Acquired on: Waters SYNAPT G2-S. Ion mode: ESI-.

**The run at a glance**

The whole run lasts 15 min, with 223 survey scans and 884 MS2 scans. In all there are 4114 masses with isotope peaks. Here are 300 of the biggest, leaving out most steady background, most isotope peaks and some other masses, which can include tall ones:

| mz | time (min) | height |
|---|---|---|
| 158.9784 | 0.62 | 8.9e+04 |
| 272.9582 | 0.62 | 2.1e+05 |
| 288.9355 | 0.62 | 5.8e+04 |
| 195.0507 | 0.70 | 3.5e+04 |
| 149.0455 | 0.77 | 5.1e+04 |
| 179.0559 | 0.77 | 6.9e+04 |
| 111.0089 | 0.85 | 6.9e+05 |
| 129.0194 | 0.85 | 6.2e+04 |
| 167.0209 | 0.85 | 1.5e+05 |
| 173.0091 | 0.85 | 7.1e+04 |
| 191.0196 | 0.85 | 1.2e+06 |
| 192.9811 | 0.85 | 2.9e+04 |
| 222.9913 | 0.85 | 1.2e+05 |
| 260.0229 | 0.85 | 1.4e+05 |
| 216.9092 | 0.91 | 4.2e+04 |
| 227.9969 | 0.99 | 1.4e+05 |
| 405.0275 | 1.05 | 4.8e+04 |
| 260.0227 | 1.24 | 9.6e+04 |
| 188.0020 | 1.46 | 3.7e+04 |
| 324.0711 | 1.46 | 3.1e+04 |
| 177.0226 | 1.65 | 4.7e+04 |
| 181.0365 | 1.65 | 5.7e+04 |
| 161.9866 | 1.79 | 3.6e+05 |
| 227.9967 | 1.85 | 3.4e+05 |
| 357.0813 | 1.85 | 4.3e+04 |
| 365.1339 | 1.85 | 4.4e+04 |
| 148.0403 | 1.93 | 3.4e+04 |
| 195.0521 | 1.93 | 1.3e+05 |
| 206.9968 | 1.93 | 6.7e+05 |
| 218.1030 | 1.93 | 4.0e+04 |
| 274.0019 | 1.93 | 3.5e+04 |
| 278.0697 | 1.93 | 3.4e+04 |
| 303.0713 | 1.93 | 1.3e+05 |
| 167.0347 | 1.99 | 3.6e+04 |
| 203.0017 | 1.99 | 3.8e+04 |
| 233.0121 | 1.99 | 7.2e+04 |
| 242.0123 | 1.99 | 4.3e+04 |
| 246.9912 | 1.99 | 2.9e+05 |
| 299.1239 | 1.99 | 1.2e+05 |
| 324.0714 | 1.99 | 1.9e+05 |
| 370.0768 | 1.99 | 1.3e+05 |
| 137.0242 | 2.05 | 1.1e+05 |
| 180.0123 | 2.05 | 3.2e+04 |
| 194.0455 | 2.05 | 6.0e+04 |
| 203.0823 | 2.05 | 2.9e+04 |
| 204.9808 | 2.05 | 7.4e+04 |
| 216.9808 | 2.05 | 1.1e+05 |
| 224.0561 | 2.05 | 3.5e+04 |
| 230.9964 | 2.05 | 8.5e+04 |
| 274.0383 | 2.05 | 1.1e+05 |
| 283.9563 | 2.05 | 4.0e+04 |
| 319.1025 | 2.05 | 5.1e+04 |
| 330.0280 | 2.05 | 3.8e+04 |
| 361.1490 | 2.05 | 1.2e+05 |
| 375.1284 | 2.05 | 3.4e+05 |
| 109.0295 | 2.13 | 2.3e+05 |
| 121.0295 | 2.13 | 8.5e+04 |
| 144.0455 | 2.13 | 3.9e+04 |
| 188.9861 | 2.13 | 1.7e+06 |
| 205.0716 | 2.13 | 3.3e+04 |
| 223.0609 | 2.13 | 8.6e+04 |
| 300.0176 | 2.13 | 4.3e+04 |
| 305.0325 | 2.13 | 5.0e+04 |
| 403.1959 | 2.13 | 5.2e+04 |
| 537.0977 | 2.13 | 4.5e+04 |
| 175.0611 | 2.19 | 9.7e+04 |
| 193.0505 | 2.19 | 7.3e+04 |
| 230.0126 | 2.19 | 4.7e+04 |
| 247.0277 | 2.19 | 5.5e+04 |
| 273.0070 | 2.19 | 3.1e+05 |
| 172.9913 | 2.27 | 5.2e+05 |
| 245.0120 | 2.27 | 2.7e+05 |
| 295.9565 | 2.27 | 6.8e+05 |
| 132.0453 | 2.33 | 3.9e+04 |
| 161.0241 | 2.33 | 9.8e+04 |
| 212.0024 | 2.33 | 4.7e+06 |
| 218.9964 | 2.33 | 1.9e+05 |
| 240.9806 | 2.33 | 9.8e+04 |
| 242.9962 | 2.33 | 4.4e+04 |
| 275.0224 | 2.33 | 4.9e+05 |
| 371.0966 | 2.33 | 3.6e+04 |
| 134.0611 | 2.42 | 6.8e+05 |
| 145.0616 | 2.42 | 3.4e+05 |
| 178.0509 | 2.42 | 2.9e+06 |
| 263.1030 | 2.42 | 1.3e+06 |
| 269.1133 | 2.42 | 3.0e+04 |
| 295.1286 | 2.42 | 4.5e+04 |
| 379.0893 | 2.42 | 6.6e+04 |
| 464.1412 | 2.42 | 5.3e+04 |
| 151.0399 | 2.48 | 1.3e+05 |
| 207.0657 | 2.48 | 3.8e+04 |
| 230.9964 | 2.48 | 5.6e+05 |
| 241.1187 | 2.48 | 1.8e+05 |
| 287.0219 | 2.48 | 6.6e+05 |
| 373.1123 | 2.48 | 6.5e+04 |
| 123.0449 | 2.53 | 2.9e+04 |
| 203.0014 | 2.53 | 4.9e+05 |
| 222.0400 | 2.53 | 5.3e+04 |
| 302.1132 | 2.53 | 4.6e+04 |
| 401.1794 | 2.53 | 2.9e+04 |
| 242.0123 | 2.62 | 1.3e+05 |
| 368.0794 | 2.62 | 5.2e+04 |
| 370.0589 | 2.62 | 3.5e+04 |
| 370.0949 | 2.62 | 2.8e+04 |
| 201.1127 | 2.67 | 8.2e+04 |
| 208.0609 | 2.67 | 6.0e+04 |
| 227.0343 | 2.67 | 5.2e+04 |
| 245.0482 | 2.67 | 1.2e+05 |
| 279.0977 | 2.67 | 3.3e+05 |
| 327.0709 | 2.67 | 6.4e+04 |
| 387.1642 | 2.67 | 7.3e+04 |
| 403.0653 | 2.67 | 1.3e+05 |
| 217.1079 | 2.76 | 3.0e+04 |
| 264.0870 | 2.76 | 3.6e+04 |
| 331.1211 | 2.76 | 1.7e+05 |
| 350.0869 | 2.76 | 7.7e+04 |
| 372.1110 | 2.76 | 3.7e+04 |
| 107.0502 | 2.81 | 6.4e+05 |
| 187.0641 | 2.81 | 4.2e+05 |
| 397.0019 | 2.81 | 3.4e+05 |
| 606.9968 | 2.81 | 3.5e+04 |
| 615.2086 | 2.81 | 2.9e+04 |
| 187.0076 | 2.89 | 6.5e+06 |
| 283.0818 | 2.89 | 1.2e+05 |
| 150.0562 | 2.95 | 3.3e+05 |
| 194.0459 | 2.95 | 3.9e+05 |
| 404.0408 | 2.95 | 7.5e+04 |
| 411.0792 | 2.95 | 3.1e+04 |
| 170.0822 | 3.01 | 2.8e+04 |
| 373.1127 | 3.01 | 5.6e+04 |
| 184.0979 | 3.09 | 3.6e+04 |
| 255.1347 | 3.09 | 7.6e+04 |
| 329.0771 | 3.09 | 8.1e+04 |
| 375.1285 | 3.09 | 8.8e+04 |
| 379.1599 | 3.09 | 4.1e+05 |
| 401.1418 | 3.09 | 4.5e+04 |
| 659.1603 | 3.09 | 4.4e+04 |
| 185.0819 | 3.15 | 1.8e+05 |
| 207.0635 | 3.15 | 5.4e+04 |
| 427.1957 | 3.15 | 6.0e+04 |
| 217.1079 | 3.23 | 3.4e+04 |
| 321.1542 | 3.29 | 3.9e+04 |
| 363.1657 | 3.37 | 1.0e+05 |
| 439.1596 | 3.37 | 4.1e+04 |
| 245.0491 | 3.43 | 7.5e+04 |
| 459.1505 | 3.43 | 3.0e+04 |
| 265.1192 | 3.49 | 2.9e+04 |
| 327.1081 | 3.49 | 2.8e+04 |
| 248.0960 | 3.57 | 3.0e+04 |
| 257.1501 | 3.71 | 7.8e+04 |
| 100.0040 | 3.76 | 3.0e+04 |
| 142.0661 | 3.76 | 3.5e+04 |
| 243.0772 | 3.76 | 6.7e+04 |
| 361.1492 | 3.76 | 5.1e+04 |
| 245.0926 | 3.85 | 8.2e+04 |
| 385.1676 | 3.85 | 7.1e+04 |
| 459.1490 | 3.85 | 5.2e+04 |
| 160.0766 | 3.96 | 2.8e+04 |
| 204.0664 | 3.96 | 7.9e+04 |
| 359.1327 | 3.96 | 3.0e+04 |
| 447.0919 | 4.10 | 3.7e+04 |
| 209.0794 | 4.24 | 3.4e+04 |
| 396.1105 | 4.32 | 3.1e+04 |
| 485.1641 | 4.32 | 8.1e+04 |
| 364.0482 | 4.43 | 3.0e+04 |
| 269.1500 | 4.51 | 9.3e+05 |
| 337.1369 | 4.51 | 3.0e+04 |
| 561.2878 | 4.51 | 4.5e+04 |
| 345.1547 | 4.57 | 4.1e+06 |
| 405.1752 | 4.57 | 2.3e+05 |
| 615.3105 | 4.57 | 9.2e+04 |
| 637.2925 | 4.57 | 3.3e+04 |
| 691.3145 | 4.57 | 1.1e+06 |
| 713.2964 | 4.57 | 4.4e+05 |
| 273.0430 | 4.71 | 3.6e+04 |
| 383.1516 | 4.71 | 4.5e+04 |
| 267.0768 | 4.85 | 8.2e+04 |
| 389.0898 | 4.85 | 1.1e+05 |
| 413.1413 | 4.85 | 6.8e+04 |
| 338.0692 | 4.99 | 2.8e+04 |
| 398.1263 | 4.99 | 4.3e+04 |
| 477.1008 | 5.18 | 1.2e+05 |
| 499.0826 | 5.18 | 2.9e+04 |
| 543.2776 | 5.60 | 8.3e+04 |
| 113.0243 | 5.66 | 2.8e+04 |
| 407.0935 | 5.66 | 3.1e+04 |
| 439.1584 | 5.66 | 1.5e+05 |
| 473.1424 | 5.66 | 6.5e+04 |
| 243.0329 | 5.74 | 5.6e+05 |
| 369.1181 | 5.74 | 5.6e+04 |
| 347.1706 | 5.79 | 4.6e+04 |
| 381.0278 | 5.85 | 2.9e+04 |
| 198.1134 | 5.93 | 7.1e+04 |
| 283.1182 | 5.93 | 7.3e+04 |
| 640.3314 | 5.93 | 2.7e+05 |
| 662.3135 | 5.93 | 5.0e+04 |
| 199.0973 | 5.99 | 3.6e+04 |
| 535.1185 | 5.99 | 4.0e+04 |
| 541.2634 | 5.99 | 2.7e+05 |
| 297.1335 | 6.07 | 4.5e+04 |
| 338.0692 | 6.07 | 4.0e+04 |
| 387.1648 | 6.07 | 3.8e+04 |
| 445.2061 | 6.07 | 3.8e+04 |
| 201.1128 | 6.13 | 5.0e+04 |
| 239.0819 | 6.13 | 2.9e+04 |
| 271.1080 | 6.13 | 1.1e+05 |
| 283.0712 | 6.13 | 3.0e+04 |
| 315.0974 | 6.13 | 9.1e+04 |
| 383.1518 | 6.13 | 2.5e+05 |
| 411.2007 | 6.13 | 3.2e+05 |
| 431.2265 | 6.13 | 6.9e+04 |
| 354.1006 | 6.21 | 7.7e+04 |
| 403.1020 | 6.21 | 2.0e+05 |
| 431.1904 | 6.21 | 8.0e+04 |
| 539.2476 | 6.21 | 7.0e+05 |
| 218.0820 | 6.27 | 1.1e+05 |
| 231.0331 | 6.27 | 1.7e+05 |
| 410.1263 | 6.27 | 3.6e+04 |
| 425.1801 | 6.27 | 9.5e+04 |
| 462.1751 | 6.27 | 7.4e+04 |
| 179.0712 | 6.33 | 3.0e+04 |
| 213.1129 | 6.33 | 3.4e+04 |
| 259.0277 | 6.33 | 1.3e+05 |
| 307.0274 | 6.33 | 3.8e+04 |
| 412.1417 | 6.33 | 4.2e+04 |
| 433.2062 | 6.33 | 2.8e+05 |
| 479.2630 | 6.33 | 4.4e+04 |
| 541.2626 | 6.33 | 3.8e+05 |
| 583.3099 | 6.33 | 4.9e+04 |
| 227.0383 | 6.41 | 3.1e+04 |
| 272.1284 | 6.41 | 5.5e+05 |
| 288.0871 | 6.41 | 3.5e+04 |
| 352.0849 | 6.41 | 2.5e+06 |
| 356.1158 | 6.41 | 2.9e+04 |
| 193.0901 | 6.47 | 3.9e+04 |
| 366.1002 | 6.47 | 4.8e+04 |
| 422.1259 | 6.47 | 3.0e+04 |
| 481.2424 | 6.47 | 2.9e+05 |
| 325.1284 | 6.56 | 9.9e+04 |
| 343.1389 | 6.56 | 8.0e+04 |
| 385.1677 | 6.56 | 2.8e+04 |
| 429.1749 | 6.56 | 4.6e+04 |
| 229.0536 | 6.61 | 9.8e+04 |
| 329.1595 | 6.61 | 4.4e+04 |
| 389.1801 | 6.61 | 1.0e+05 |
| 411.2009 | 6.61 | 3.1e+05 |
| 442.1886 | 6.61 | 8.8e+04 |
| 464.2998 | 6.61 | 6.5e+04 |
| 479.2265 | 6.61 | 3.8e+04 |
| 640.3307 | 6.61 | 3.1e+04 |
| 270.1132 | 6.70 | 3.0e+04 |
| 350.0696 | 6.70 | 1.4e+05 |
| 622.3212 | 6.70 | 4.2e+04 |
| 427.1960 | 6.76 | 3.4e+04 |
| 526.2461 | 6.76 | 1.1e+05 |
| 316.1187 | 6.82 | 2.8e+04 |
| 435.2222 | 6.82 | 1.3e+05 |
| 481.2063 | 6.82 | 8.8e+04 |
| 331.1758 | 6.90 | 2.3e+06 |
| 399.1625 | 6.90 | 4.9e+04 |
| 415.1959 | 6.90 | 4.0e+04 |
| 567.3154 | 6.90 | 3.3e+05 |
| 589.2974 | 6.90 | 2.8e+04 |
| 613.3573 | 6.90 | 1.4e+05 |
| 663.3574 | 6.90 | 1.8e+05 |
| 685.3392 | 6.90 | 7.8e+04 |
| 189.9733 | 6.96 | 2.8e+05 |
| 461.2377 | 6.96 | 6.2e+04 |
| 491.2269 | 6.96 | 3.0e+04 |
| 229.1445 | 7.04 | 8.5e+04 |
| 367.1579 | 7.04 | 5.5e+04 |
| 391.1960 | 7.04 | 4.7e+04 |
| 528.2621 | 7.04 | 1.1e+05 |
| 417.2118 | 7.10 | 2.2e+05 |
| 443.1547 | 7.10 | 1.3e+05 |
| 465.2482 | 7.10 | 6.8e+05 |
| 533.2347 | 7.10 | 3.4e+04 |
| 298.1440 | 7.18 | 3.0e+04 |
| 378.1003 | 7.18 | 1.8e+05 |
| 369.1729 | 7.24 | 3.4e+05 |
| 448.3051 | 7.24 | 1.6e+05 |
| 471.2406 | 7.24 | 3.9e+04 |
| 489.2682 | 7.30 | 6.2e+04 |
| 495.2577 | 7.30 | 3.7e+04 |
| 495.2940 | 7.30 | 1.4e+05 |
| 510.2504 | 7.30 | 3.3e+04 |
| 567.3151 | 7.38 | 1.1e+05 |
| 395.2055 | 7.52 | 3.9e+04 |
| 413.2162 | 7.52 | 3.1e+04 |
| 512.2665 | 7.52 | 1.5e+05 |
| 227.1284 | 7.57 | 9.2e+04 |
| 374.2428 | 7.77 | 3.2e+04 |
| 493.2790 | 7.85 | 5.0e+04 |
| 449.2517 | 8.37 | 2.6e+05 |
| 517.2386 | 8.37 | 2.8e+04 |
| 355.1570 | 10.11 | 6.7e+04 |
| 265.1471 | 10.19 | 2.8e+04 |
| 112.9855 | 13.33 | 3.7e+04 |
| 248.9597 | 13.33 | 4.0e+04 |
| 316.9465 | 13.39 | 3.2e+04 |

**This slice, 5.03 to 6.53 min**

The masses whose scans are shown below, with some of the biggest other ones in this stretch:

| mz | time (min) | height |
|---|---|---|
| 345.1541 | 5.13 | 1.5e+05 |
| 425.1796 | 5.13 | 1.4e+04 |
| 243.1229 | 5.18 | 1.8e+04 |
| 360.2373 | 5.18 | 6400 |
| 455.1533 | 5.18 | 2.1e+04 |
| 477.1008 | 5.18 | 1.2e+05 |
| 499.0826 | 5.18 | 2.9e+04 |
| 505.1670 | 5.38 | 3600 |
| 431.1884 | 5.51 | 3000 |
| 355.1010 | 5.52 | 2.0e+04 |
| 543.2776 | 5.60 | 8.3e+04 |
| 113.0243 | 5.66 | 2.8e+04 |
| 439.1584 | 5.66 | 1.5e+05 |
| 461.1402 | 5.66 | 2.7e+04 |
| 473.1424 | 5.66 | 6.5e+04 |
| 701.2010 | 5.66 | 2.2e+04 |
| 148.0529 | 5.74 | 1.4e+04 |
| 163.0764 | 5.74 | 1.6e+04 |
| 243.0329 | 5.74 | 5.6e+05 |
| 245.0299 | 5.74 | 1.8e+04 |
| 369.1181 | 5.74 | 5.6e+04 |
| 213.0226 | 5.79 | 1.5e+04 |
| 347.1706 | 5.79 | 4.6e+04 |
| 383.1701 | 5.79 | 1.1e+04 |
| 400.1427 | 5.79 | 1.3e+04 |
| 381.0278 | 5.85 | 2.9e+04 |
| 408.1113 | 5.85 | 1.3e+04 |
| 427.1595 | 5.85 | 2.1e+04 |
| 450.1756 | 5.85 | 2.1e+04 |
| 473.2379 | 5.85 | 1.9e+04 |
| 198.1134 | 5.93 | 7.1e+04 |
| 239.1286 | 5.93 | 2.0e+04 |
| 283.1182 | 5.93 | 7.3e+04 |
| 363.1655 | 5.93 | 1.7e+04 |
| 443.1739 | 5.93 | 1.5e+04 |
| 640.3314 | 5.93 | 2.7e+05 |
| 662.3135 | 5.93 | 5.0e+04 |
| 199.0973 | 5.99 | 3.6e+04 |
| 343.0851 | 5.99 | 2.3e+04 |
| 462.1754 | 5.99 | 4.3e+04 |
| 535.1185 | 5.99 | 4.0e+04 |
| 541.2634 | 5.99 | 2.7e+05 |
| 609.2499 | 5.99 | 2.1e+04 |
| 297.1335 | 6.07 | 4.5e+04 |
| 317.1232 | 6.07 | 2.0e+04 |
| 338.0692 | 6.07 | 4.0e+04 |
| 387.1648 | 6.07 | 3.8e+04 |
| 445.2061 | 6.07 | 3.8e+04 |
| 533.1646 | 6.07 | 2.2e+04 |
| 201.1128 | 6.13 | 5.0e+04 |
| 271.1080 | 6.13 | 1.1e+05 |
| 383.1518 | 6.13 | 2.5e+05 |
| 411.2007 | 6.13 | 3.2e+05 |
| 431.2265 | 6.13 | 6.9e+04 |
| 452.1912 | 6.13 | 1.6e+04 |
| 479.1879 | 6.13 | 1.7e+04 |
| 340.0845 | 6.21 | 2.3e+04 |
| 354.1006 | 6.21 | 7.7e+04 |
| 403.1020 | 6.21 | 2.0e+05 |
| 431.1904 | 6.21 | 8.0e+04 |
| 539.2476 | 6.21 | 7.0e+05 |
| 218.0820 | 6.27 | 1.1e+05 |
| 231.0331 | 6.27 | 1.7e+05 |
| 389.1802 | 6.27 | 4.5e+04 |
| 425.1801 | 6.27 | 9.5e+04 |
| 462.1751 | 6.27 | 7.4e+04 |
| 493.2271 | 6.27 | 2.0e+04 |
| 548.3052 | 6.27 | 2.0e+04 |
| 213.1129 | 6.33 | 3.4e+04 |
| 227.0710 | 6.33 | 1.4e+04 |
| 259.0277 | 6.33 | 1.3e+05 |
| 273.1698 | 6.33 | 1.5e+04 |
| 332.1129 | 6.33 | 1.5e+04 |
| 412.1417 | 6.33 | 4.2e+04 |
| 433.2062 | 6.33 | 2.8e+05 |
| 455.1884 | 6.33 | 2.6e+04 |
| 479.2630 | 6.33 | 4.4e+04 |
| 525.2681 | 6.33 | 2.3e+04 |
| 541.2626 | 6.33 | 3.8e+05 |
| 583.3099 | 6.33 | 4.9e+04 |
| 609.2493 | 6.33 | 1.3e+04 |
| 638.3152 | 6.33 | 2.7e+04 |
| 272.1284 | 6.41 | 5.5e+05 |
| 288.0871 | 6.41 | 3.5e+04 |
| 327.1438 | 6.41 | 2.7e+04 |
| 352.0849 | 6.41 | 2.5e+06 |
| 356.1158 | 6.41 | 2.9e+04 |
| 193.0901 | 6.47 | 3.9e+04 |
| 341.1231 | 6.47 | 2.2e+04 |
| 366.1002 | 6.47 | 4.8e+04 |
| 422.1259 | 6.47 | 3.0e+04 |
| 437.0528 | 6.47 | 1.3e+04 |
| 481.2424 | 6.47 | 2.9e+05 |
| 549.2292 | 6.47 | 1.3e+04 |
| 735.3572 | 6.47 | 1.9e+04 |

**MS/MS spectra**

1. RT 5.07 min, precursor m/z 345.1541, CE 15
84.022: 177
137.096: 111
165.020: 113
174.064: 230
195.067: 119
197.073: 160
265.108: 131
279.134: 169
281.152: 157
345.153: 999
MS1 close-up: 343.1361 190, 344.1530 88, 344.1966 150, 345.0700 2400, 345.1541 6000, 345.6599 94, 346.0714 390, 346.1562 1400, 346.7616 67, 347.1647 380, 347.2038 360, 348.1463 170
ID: Ion formula C16H25O8-; adduct and structure open. This scan alone may not settle the call.

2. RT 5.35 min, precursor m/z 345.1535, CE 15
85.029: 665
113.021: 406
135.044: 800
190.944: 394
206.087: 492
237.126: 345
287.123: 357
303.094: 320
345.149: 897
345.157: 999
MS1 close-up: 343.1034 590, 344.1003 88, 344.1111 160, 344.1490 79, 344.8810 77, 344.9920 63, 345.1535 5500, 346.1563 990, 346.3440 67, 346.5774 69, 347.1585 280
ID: Ion formula probably C16H25O8-. This scan alone may not settle the call. Some main peaks are unassigned, so the spectrum may be mixed.

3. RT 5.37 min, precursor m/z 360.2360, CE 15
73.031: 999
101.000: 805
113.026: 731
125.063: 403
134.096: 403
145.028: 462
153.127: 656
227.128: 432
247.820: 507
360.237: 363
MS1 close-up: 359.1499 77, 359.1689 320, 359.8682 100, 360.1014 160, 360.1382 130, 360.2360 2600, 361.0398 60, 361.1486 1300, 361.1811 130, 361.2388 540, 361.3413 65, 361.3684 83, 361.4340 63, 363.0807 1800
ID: No annotation.

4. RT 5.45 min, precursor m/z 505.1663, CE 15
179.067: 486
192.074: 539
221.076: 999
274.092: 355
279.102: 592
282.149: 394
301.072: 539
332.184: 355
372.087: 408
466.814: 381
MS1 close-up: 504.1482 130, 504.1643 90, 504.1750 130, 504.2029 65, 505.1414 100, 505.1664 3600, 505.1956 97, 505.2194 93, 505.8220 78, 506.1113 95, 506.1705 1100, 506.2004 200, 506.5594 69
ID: No annotation.

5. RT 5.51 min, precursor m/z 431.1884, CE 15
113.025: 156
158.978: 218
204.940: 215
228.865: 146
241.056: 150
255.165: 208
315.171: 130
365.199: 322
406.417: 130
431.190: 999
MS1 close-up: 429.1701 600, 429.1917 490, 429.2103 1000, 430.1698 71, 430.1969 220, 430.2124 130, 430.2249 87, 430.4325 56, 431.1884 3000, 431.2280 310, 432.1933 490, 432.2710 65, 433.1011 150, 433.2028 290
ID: No annotation.

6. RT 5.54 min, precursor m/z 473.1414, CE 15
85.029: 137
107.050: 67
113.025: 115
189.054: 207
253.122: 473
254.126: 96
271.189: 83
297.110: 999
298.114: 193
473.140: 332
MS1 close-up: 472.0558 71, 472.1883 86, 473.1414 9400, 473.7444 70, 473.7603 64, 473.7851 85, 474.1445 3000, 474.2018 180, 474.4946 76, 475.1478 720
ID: Ion formula probably C24H25O10-. This scan alone may not settle the call.

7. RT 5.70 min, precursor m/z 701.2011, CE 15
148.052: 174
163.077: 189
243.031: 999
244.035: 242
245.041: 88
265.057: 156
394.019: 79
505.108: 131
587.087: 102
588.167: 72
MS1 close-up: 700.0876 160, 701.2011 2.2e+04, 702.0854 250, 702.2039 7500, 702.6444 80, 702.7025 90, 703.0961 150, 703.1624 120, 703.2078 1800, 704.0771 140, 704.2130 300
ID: Tentative formulas, best first: C40H28F3N4O5- 0.51. The first would be C40H29F3N4O5 as [M-H]-.

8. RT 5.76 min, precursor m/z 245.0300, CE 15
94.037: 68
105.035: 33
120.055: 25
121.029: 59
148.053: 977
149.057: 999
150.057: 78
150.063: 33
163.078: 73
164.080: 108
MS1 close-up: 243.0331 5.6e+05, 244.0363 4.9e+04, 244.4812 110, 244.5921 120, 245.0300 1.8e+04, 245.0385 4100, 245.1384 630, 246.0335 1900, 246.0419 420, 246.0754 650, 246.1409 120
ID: Ion formula C10H11O5S-; adduct and structure open. What was isolated is the M+2 isotope of that ion.

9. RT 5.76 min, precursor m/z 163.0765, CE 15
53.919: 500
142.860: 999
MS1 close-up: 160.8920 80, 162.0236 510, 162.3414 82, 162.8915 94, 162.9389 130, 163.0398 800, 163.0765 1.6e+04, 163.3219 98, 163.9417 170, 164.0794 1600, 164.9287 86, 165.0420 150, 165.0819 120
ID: Ion formula probably C10H11O2-. Possibly formed in the source. Some main peaks are unassigned, so the spectrum may be mixed.

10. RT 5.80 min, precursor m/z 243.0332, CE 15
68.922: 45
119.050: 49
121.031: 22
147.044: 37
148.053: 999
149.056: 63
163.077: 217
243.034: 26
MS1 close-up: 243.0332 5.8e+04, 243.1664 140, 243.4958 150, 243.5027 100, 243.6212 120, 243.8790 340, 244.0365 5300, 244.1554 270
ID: Likely eugenol sulfate, C=CCc1ccc(OS(=O)(=O)O)c(OC)c1 (C10H12O5S, [M-H]-). Confidence 0.71. Likely class: Organic sulfuric acids and derivatives.
Ranked candidates for C10H12O5S [M-H]-: eugenol sulfate, C=CCc1ccc(OS(=O)(=O)O)c(OC)c1, p=71%; not listed, p=29%
Peaks: 119.050: C8H7O-; 163.077: C10H11O2- (*Oc1ccc(CC=C)cc1OC); 243.034: C10H11O5S- precursor

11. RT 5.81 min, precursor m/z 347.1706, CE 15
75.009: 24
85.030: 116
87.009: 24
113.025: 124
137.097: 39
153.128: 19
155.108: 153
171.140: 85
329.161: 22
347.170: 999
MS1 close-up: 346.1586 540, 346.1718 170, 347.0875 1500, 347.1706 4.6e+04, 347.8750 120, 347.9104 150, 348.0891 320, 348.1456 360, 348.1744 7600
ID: C16H27O8-; most likely C16H28O8 as [M-H]-. No structure assigned. Confidence 0.78.
Ranked candidates for C16H28O8 [M-H]-: 6-decanoyloxy-3,4,5-trihydroxyoxane-2-carboxylic acid, CCCCCCCCCC(=O)OC1OC(C(=O)O)C(O)C(O)C1O (in silico), p=11%; CC1CCC(C(C)(C)O)C(OC2OC(C(=O)O)C(O)C(O)C2O)C1, p=9%; CC1CCC(OC2OC(C(=O)O)C(O)C(O)C2O)(C(C)C)C(O)C1, p=7%; not listed, p=73%
Peaks: 75.009: C2H3O3-; 85.030: C4H5O2-; 87.009: C3H3O3-; 113.025: C5H5O3-; 137.097: C9H13O-; 153.128: C10H17O-; 155.108: C9H15O2-; 171.140: C10H19O2-; 329.161: C16H25O7- loss of H2O; 347.170: C16H27O8- precursor

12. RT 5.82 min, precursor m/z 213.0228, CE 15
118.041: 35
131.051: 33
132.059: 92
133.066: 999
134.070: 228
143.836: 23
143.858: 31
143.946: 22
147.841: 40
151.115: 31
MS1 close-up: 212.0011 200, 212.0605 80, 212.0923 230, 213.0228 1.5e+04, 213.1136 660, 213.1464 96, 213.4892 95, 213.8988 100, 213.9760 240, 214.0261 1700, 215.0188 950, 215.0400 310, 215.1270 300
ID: Ion formula probably C9H9O4S-. This scan alone may not settle the call. Confidence 0.71.
Peaks: 133.066: C9H9O- loss of SO3

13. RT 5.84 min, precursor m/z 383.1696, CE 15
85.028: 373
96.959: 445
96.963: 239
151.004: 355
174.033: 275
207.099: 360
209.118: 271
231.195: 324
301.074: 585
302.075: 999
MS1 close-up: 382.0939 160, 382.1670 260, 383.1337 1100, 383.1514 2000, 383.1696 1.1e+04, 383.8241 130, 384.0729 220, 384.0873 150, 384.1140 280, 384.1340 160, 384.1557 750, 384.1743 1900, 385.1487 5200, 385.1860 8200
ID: Ion formula probably C19H27O8-. This scan alone may not settle the call.

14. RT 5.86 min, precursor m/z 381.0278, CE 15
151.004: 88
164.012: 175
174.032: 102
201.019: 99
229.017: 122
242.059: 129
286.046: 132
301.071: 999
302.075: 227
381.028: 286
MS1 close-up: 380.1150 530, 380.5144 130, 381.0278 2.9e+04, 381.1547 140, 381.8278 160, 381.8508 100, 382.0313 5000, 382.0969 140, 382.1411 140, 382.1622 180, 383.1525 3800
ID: C16H13O9S-; most likely C16H14O9S as [M-H]-. No structure assigned. Confidence 0.99.
Ranked candidates for C16H14O9S [M-H]-: hesperetin 3'-O-sulfate, COc1ccc(C2CC(=O)c3c(O)cc(O)cc3O2)cc1OS(=O)(=O)O, p=11%; COc1cc(C2CC(=O)c3c(O)cc(O)cc3O2)ccc1OS(=O)(=O)O (in silico), p=3%; not listed, p=86%
Peaks: 229.017: C9H9O5S-; 301.071: C16H13O6- loss of SO3; 381.028: C16H13O9S- precursor

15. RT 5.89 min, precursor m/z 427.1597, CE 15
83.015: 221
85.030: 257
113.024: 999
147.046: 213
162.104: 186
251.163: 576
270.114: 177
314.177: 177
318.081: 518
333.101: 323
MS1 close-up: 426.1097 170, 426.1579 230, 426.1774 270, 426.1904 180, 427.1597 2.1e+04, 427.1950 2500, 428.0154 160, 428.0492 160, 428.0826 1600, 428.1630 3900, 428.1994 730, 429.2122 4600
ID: Ion formula probably C20H27O10-. This scan alone may not settle the call.

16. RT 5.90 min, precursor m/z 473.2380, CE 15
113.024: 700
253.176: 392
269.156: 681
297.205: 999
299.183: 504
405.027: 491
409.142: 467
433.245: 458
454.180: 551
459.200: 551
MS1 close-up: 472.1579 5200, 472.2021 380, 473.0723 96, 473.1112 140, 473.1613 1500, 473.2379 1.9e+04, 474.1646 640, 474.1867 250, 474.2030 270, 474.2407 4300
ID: Ion formula probably C23H37O10-. This scan alone may not settle the call. Some main peaks are unassigned, so the spectrum may be mixed.

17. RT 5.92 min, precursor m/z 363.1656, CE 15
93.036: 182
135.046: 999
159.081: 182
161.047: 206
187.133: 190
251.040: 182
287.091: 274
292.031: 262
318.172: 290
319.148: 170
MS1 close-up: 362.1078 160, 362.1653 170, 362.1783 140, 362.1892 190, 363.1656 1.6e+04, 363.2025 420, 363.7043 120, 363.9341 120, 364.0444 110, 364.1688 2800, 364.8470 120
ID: Ion formula probably C16H27O9-. Some main peaks are unassigned, so the spectrum may be mixed.

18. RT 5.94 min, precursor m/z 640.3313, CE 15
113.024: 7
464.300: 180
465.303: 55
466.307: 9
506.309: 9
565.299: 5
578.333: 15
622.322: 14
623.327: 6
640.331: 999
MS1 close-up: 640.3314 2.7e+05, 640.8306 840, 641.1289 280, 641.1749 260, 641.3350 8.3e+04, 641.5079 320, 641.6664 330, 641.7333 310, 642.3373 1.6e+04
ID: Ion formula probably C32H50NO12-. Confidence 0.64.
Peaks: 464.300: C26H42NO6-; 578.333: C31H48NO9- loss of CH2O3; 622.322: C32H48NO11- loss of H2O; 640.331: C32H50NO12- precursor

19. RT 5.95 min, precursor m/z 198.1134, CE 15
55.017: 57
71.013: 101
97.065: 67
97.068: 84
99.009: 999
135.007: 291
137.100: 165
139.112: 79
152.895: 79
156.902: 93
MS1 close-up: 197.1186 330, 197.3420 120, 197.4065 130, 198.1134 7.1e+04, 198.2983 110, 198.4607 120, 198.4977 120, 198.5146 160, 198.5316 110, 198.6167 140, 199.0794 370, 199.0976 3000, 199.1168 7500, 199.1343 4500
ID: C10H16NO3-; most likely C10H17NO3 as [M-H]-. No structure assigned. Confidence 0.81.
Peaks: 71.013: C3H3O2-; 97.065: C6H9O-; 99.009: C4H3O3- loss of C6H13N; 139.112: C9H15O- loss of CHNO2

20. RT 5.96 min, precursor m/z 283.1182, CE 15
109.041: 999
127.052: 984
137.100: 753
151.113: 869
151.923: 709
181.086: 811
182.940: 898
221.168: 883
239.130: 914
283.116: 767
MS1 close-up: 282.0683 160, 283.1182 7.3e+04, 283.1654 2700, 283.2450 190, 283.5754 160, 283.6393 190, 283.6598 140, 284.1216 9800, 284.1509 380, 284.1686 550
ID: Neutral losses: CO2 to 239.130.

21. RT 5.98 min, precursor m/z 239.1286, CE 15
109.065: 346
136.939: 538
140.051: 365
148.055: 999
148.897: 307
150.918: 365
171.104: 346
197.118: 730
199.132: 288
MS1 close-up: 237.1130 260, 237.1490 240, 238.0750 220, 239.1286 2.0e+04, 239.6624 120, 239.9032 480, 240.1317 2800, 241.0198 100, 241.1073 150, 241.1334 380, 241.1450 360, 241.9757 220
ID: Ion formula probably C13H19O4-. This scan alone may not settle the call. Some main peaks are unassigned, so the spectrum may be mixed.

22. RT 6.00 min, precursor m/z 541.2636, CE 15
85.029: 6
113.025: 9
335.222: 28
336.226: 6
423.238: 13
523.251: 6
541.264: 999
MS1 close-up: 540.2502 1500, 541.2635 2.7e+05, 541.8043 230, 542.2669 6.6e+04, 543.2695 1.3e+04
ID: Ion formula probably C27H41O11-. This scan alone may not settle the call. Confidence 0.76.
Peaks: 85.029: C4H5O2-; 113.025: C5H5O3-; 335.222: C20H31O4-; 423.238: C23H35O7-; 523.251: C27H39O10- loss of H2O; 541.264: C27H41O11- precursor

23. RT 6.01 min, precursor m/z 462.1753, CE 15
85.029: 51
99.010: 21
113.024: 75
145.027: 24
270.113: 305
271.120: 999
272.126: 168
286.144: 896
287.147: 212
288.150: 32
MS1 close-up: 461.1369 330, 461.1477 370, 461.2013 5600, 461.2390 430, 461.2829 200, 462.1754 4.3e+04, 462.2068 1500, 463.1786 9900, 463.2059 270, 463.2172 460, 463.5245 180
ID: Ion formula probably C23H28NO9-. Confidence 0.59.
Peaks: 85.029: C4H5O2-; 113.024: C5H5O3-; 270.113: C16H16NO3-; 271.120: C13H19O6-; 286.144: C17H20NO3-

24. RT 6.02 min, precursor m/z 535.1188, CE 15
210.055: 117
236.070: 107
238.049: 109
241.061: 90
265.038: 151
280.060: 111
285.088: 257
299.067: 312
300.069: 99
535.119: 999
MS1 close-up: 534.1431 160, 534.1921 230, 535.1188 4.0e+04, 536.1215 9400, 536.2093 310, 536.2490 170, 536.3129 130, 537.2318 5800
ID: Unassigned.

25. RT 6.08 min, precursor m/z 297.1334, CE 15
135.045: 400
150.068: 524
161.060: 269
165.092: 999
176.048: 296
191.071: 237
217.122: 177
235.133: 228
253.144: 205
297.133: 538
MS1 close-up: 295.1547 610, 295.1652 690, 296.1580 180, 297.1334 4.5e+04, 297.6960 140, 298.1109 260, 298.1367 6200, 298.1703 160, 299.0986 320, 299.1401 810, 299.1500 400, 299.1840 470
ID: C15H21O6-; most likely C15H22O6 as [M-H]-. No structure assigned. Confidence 0.98.
Peaks: 135.045: C8H7O2-; 161.060: C10H9O2-; 165.092: C10H13O2-; 191.071: C11H11O3-; 217.122: C14H17O2- loss of CH4O4; 235.133: C14H19O3- loss of CH2O3; 253.144: C14H21O4- loss of CO2; 297.133: C15H21O6- precursor

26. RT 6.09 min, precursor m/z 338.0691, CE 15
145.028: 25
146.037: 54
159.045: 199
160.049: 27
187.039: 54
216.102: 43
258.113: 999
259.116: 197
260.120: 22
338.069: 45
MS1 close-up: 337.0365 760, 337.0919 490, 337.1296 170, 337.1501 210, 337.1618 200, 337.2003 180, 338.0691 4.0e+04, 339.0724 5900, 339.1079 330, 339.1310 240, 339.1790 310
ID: Neutral losses: SO3 to 258.113. Tentative formulas, best first: C15H16NO6S- 0.50. The first would be C15H17NO6S as [M-H]-. If C15H16NO6S-: fragments: 258.113 C15H16NO3-, 216.102 C13H14NO2-, 187.039 C11H7O3-, 159.045 C10H7O2-.

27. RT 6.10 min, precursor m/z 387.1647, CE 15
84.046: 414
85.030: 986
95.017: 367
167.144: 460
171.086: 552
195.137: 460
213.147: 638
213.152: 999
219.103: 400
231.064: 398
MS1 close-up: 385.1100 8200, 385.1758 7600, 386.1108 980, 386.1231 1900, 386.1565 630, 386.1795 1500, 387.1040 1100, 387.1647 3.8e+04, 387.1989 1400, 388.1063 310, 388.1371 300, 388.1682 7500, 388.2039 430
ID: Ion formula probably C18H27O9-. This scan alone may not settle the call.

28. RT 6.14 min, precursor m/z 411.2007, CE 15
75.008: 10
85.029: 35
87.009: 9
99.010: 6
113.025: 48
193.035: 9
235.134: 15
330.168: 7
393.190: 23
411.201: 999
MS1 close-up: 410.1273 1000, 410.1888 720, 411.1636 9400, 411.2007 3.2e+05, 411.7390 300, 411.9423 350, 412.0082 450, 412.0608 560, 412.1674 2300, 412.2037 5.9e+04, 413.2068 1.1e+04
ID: C21H31O8-; most likely C21H32O8 as [M-H]-. No structure assigned. Confidence 0.93.
Peaks: 75.008: C2H3O3-; 85.029: C4H5O2-; 87.009: C3H3O3-; 99.010: C4H3O3-; 113.025: C5H5O3-; 193.035: C6H9O7-; 235.134: C14H19O3-; 393.190: C21H29O7- loss of H2O; 411.201: C21H31O8- precursor

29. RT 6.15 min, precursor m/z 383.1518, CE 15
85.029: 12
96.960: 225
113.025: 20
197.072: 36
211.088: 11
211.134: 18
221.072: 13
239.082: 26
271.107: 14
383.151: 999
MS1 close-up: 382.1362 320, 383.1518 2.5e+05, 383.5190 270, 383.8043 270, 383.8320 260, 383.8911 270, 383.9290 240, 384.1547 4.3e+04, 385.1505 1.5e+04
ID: C19H27O6S-; most likely C19H28O6S as [M-H]-. No structure assigned. Confidence 0.91. Likely class: Steroids and steroid derivatives. This scan alone may not settle the call.
Ranked candidates for C19H28O6S [M-H]-: 3beta-sulfooxy-16alpha-hydroxy-androst-5-en-17-one, CC12CCC3C(CC=C4CC(OS(=O)(=O)O)CCC43C)C1CC(O)C2=O, p=20%; CC12CCC3C(C(O)C=C4CC(OS(=O)(=O)O)CCC43C)C1CCC2=O, p=6%; CC12CCC3C(CC=C4CC(O)(OS(=O)(=O)O)CCC43C)C1CCC2=O, p=5%; 11-ketoetiocholanolone sulfate, CC12CC(=O)C3C(CCC4CC(OS(=O)(=O)O)CCC43C)C1CCC2=O, p=5%; 19-hydroxy-17-oxoandrost-5-en-3-yl sulfuric acid, CC12CCC3C(CC=C4CC(OS(=O)(=O)O)CCC43CO)C1CCC2=O, p=4%; not listed, p=60%
Peaks: 85.029: C4H5O2-; 96.960: HO4S-; 113.025: C5H5O3-; 211.134: C12H19O3-; 383.151: C19H27O6S- precursor

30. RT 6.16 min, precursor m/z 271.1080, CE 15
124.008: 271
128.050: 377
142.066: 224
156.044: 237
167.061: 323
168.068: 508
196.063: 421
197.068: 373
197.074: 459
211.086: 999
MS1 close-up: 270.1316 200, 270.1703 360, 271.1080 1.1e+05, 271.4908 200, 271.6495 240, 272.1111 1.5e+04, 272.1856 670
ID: Neutral losses: C2H4O2 to 211.086, C5H7NO3 to 142.066.

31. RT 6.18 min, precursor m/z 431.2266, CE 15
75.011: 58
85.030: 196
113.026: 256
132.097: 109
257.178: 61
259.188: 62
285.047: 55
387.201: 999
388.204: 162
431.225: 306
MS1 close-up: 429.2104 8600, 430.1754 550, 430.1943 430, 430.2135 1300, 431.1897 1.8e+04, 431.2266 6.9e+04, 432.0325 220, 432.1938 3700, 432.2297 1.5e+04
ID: Ion formula probably C21H35O9-. This scan alone may not settle the call. Confidence 0.77.
Peaks: 85.030: C4H5O2-; 113.026: C5H5O3-; 257.178: C14H25O4-; 387.201: C19H31O8- loss of C2H4O; 431.225: C21H35O9- precursor

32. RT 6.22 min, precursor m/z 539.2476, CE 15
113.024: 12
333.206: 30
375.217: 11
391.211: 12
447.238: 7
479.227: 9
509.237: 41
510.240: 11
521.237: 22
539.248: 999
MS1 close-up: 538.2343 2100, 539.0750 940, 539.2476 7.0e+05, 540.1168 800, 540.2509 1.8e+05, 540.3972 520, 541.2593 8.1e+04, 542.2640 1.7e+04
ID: Neutral losses: H2O to 521.237, CH2O to 509.237, C2H4O2 to 479.227. Tentative formulas, best first: C22H39N2O13- 0.31.

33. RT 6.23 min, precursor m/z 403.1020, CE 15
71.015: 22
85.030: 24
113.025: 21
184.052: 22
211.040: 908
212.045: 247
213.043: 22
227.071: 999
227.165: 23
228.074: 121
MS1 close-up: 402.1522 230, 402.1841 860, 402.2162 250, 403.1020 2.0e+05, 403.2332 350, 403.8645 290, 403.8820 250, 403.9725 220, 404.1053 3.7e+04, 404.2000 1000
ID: Ion formula probably C20H19O9-. Confidence 0.69.
Peaks: 211.040: C13H7O3-; 227.071: C14H11O3-

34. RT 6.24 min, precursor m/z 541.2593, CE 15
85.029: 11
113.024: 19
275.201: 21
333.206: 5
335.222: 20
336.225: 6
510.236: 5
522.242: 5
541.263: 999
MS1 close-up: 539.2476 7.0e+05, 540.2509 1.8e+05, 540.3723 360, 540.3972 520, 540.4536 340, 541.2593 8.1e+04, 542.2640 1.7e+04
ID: Tentative formulas, best first: C27H42O9P- 0.38.

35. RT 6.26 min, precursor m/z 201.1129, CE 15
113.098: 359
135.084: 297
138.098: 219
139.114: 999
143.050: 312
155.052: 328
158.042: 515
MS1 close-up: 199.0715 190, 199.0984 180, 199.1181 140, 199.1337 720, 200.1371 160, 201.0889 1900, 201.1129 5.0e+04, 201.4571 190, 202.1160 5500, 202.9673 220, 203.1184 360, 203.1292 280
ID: C10H17O4-; most likely C10H18O4 as [M-H]-. No structure assigned. Some main peaks are unassigned, so the spectrum may be mixed.

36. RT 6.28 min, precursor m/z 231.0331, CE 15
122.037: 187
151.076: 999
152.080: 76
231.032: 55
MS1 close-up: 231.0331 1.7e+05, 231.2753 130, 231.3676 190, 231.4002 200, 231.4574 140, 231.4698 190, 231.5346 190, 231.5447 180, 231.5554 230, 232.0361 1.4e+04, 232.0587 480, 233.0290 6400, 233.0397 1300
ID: Ion formula probably C9H11O5S-. Another ion of the same compound would help confirm this. Confidence 0.82.
Peaks: 151.076: C9H11O2- loss of SO3; 231.032: C9H11O5S- precursor

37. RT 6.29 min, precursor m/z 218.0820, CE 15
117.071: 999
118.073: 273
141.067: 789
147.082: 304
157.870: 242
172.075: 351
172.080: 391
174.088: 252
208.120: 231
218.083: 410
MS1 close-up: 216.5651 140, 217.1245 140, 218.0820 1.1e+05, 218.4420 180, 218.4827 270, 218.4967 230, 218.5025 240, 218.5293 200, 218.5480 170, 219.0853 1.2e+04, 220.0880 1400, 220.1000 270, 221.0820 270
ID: Ion formula probably C12H12NO3-.

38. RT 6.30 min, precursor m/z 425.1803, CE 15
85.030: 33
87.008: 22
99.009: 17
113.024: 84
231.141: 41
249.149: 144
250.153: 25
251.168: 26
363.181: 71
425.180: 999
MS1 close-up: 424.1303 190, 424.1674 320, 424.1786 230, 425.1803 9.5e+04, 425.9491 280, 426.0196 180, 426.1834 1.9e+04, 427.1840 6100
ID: Ion formula probably C21H29O9-. Confidence 0.84.
Ranked candidates for C21H30O9 [M-H]-: C=C(C(=O)O)C1CCC(C)C2CC(OC3OC(C(=O)O)C(O)C(O)C3O)C(C)=C2C1, p=9%; C=C(C(=O)OC1OC(C(=O)O)C(O)C(O)C1O)C1CCC(C)C2CC(O)C(C)=C2C1, p=5%; CC(C)C(=O)c1cc(COC(C)(C)C)ccc1OC1OC(C(=O)O)C(O)C(O)C1O, p=4%; not listed, p=82%
Peaks: 85.030: C4H5O2-; 87.008: C3H3O3-; 99.009: C4H3O3-; 113.024: C5H5O3-; 231.141: C15H19O2-; 249.149: C15H21O3-; 363.181: C20H27O6- loss of CH2O3; 425.180: C21H29O9- precursor

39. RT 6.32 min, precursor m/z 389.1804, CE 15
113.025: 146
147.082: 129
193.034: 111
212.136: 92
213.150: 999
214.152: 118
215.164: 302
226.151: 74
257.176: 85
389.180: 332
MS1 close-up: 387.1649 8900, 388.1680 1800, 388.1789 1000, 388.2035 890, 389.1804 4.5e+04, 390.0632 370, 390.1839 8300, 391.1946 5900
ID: Ion formula probably C18H29O9-. Confidence 0.60.
Peaks: 113.025: C5H5O3-; 147.082: C10H11O-; 213.150: C12H21O3-; 215.164: C12H23O3-; 257.176: C14H25O4-; 389.180: C18H29O9- precursor

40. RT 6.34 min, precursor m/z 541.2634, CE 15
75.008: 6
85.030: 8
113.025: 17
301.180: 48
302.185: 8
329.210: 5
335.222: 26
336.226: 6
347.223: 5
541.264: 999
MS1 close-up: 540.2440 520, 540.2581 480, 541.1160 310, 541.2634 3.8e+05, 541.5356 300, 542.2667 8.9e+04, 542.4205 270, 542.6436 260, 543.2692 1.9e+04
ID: C27H41O11-; most likely C25H38O9 as [M+CH3COO]-. No structure assigned. Another ion of the same compound would help confirm this. Confidence 0.79.
Peaks: 75.008: C2H3O3-; 85.030: C4H5O2-; 113.025: C5H5O3-; 301.180: C19H25O3-; 329.210: C21H29O3-; 335.222: C20H31O4-; 347.223: C21H31O4-; 541.264: C27H41O11- precursor

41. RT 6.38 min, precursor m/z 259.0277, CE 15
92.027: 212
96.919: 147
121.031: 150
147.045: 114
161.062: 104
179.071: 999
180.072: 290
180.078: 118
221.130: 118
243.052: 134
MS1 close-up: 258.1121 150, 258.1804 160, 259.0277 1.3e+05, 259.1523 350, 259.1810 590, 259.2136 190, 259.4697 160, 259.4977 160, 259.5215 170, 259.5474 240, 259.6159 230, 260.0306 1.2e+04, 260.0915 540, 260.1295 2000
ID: Ion formula probably C10H11O6S-. This scan alone may not settle the call. Confidence 0.71.
Peaks: 147.045: C9H7O2-; 161.062: C10H9O2- loss of H2O4S; 179.071: C10H11O3- loss of SO3

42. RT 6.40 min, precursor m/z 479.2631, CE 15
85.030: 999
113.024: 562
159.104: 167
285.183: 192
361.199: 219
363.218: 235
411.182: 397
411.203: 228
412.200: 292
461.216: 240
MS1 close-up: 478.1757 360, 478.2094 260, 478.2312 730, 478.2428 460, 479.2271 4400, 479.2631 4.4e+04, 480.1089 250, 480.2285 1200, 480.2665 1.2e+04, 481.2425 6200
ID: Ion formula probably C26H39O8-. Another ion of the same compound would help confirm this.

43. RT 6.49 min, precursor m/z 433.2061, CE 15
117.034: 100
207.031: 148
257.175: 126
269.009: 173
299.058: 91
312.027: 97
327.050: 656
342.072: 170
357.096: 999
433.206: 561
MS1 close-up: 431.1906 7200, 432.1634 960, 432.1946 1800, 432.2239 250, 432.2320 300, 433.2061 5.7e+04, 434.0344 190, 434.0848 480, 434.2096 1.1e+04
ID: Ion formula C20H33O10-; adduct and structure open. This scan alone may not settle the call. Some main peaks are unassigned, so the spectrum may be mixed.

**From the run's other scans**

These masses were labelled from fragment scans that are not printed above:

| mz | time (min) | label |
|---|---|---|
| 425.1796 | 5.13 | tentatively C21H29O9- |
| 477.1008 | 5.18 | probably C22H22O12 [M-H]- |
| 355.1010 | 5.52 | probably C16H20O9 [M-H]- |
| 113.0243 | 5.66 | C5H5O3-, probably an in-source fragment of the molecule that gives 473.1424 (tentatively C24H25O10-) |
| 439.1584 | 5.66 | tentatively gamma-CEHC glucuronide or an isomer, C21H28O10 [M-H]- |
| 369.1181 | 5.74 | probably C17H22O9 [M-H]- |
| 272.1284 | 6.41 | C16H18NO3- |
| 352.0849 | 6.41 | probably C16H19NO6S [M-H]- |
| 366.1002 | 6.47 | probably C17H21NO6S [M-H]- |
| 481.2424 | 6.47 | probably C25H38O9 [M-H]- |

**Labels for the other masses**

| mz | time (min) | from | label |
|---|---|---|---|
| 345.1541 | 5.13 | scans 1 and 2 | probably C16H25O8- |
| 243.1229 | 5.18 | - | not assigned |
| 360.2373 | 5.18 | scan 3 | not assigned |
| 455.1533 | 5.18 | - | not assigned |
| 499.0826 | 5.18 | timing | probably [M+Na-2H]- of the molecule that gives 477.1008 (C22H22O12) |
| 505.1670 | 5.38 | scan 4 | not assigned |
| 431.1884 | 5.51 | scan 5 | not assigned |
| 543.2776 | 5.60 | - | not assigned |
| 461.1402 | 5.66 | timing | probably [M+Na-2H]- of the molecule that gives 439.1584 (tentatively gamma-CEHC glucuronide or an isomer) |
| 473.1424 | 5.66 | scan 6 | tentatively C24H25O10- |
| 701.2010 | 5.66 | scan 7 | not assigned |
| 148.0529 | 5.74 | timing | probably an in-source fragment of the molecule that gives 243.0329 (likely eugenol sulfate) |
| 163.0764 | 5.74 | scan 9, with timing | C10H11O2-, probably an in-source fragment of the molecule that gives 243.0329 (likely eugenol sulfate) |
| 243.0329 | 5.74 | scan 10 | likely eugenol sulfate, C10H12O5S [M-H]- |
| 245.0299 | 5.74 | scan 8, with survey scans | probably an isotope peak of 243.0329 |
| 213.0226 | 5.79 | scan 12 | tentatively C9H9O4S- |
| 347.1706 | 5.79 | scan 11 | probably C16H28O8 [M-H]- |
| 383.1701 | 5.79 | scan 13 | tentatively C19H27O8- |
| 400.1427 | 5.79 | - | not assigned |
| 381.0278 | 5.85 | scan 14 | probably C16H14O9S [M-H]- |
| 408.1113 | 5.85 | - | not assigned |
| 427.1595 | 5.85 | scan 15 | tentatively C20H27O10- |
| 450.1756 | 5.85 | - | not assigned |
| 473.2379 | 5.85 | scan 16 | tentatively C23H37O10- (the spectrum may be mixed) |
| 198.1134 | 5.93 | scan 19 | probably C10H17NO3 [M-H]- |
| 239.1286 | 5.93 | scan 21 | tentatively C13H19O4- (the spectrum may be mixed) |
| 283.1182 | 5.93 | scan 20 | not assigned |
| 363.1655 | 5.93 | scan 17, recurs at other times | tentatively C16H27O9- (the spectrum may be mixed) (perhaps background, or a peak's tail) |
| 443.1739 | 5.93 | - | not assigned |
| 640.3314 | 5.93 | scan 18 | tentatively C32H50NO12- |
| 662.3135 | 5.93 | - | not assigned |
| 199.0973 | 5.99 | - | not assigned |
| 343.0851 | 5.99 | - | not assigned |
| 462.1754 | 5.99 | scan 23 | tentatively C23H28NO9- |
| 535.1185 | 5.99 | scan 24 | not assigned |
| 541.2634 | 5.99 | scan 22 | tentatively C27H41O11- |
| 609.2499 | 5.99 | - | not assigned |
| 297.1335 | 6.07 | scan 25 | probably C15H22O6 [M-H]- |
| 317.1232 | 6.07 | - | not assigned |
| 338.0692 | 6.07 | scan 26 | not assigned |
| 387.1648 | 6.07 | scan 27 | tentatively C18H27O9- |
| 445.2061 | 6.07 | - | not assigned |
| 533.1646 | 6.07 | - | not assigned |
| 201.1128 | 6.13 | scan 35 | probably C10H18O4 [M-H]- (the spectrum may be mixed) |
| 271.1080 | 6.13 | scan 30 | not assigned |
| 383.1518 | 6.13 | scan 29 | probably C19H28O6S [M-H]- |
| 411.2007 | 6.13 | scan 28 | probably C21H32O8 [M-H]- |
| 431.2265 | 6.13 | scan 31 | tentatively C21H35O9- |
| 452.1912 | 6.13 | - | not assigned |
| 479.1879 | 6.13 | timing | probably [M-H+HCOONa]- of the molecule that gives 411.2007 (C21H32O8) |
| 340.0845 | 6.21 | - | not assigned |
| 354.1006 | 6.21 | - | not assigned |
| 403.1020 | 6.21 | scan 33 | tentatively C20H19O9- |
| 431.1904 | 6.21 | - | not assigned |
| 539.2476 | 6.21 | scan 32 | not assigned |
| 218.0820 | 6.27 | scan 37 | tentatively C12H12NO3- |
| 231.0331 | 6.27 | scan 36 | tentatively C9H11O5S- |
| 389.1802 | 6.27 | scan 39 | tentatively C18H29O9- |
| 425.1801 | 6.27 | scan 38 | tentatively C21H29O9- |
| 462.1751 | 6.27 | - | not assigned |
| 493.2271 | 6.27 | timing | probably [M+CH3COO]- of the molecule that gives 433.2062 (C20H34O10) |
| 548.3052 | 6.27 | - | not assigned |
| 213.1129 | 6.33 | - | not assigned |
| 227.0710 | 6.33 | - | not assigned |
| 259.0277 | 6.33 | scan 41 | tentatively C10H11O6S- |
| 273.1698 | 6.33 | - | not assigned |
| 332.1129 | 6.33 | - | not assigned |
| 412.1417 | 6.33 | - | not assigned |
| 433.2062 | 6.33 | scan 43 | probably C20H33O10- (the spectrum may be mixed), which with 493.2271 and 455.1884 fits [M-H]- of C20H34O10 |
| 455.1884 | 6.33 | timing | probably [M+Na-2H]- of the molecule that gives 433.2062 (C20H34O10) |
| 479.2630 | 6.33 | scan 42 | tentatively C26H39O8- |
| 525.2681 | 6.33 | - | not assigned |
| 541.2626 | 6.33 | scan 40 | probably C25H38O9 [M+CH3COO]- |
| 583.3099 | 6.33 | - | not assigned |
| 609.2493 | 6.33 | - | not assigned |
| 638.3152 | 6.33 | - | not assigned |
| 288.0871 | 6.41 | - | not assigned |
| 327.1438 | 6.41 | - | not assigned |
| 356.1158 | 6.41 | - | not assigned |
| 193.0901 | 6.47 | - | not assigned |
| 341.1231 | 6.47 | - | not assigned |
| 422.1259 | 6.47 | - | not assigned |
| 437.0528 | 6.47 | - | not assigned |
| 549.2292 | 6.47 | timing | probably [M-H+HCOONa]- of the molecule that gives 481.2424 (C25H38O9) |
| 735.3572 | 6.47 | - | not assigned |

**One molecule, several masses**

- At 5.18 min, 2 masses probably come from one molecule, C22H22O12: 477.1008 [M-H]- and 499.0826 [M+Na-2H]-.
- At 5.66 min, 2 masses probably come from one molecule, tentatively gamma-CEHC glucuronide or an isomer (C21H28O10): 439.1584 [M-H]- and 461.1402 [M+Na-2H]-.
- At 5.74 min, 3 masses probably come from one molecule, likely eugenol sulfate (C10H12O5S): 243.0329 [M-H]-, 148.0529 fragment and 163.0764 fragment.
- At 6.13 min, 2 masses probably come from one molecule, C21H32O8: 411.2007 [M-H]- and 479.1879 [M-H+HCOONa]-.
- At 6.33 min, 3 masses probably come from one molecule, C20H34O10: 433.2062 [M-H]-, 493.2271 [M+CH3COO]- and 455.1884 [M+Na-2H]-.
- At 6.47 min, 2 masses probably come from one molecule, C25H38O9: 481.2424 [M-H]- and 549.2292 [M-H+HCOONa]-.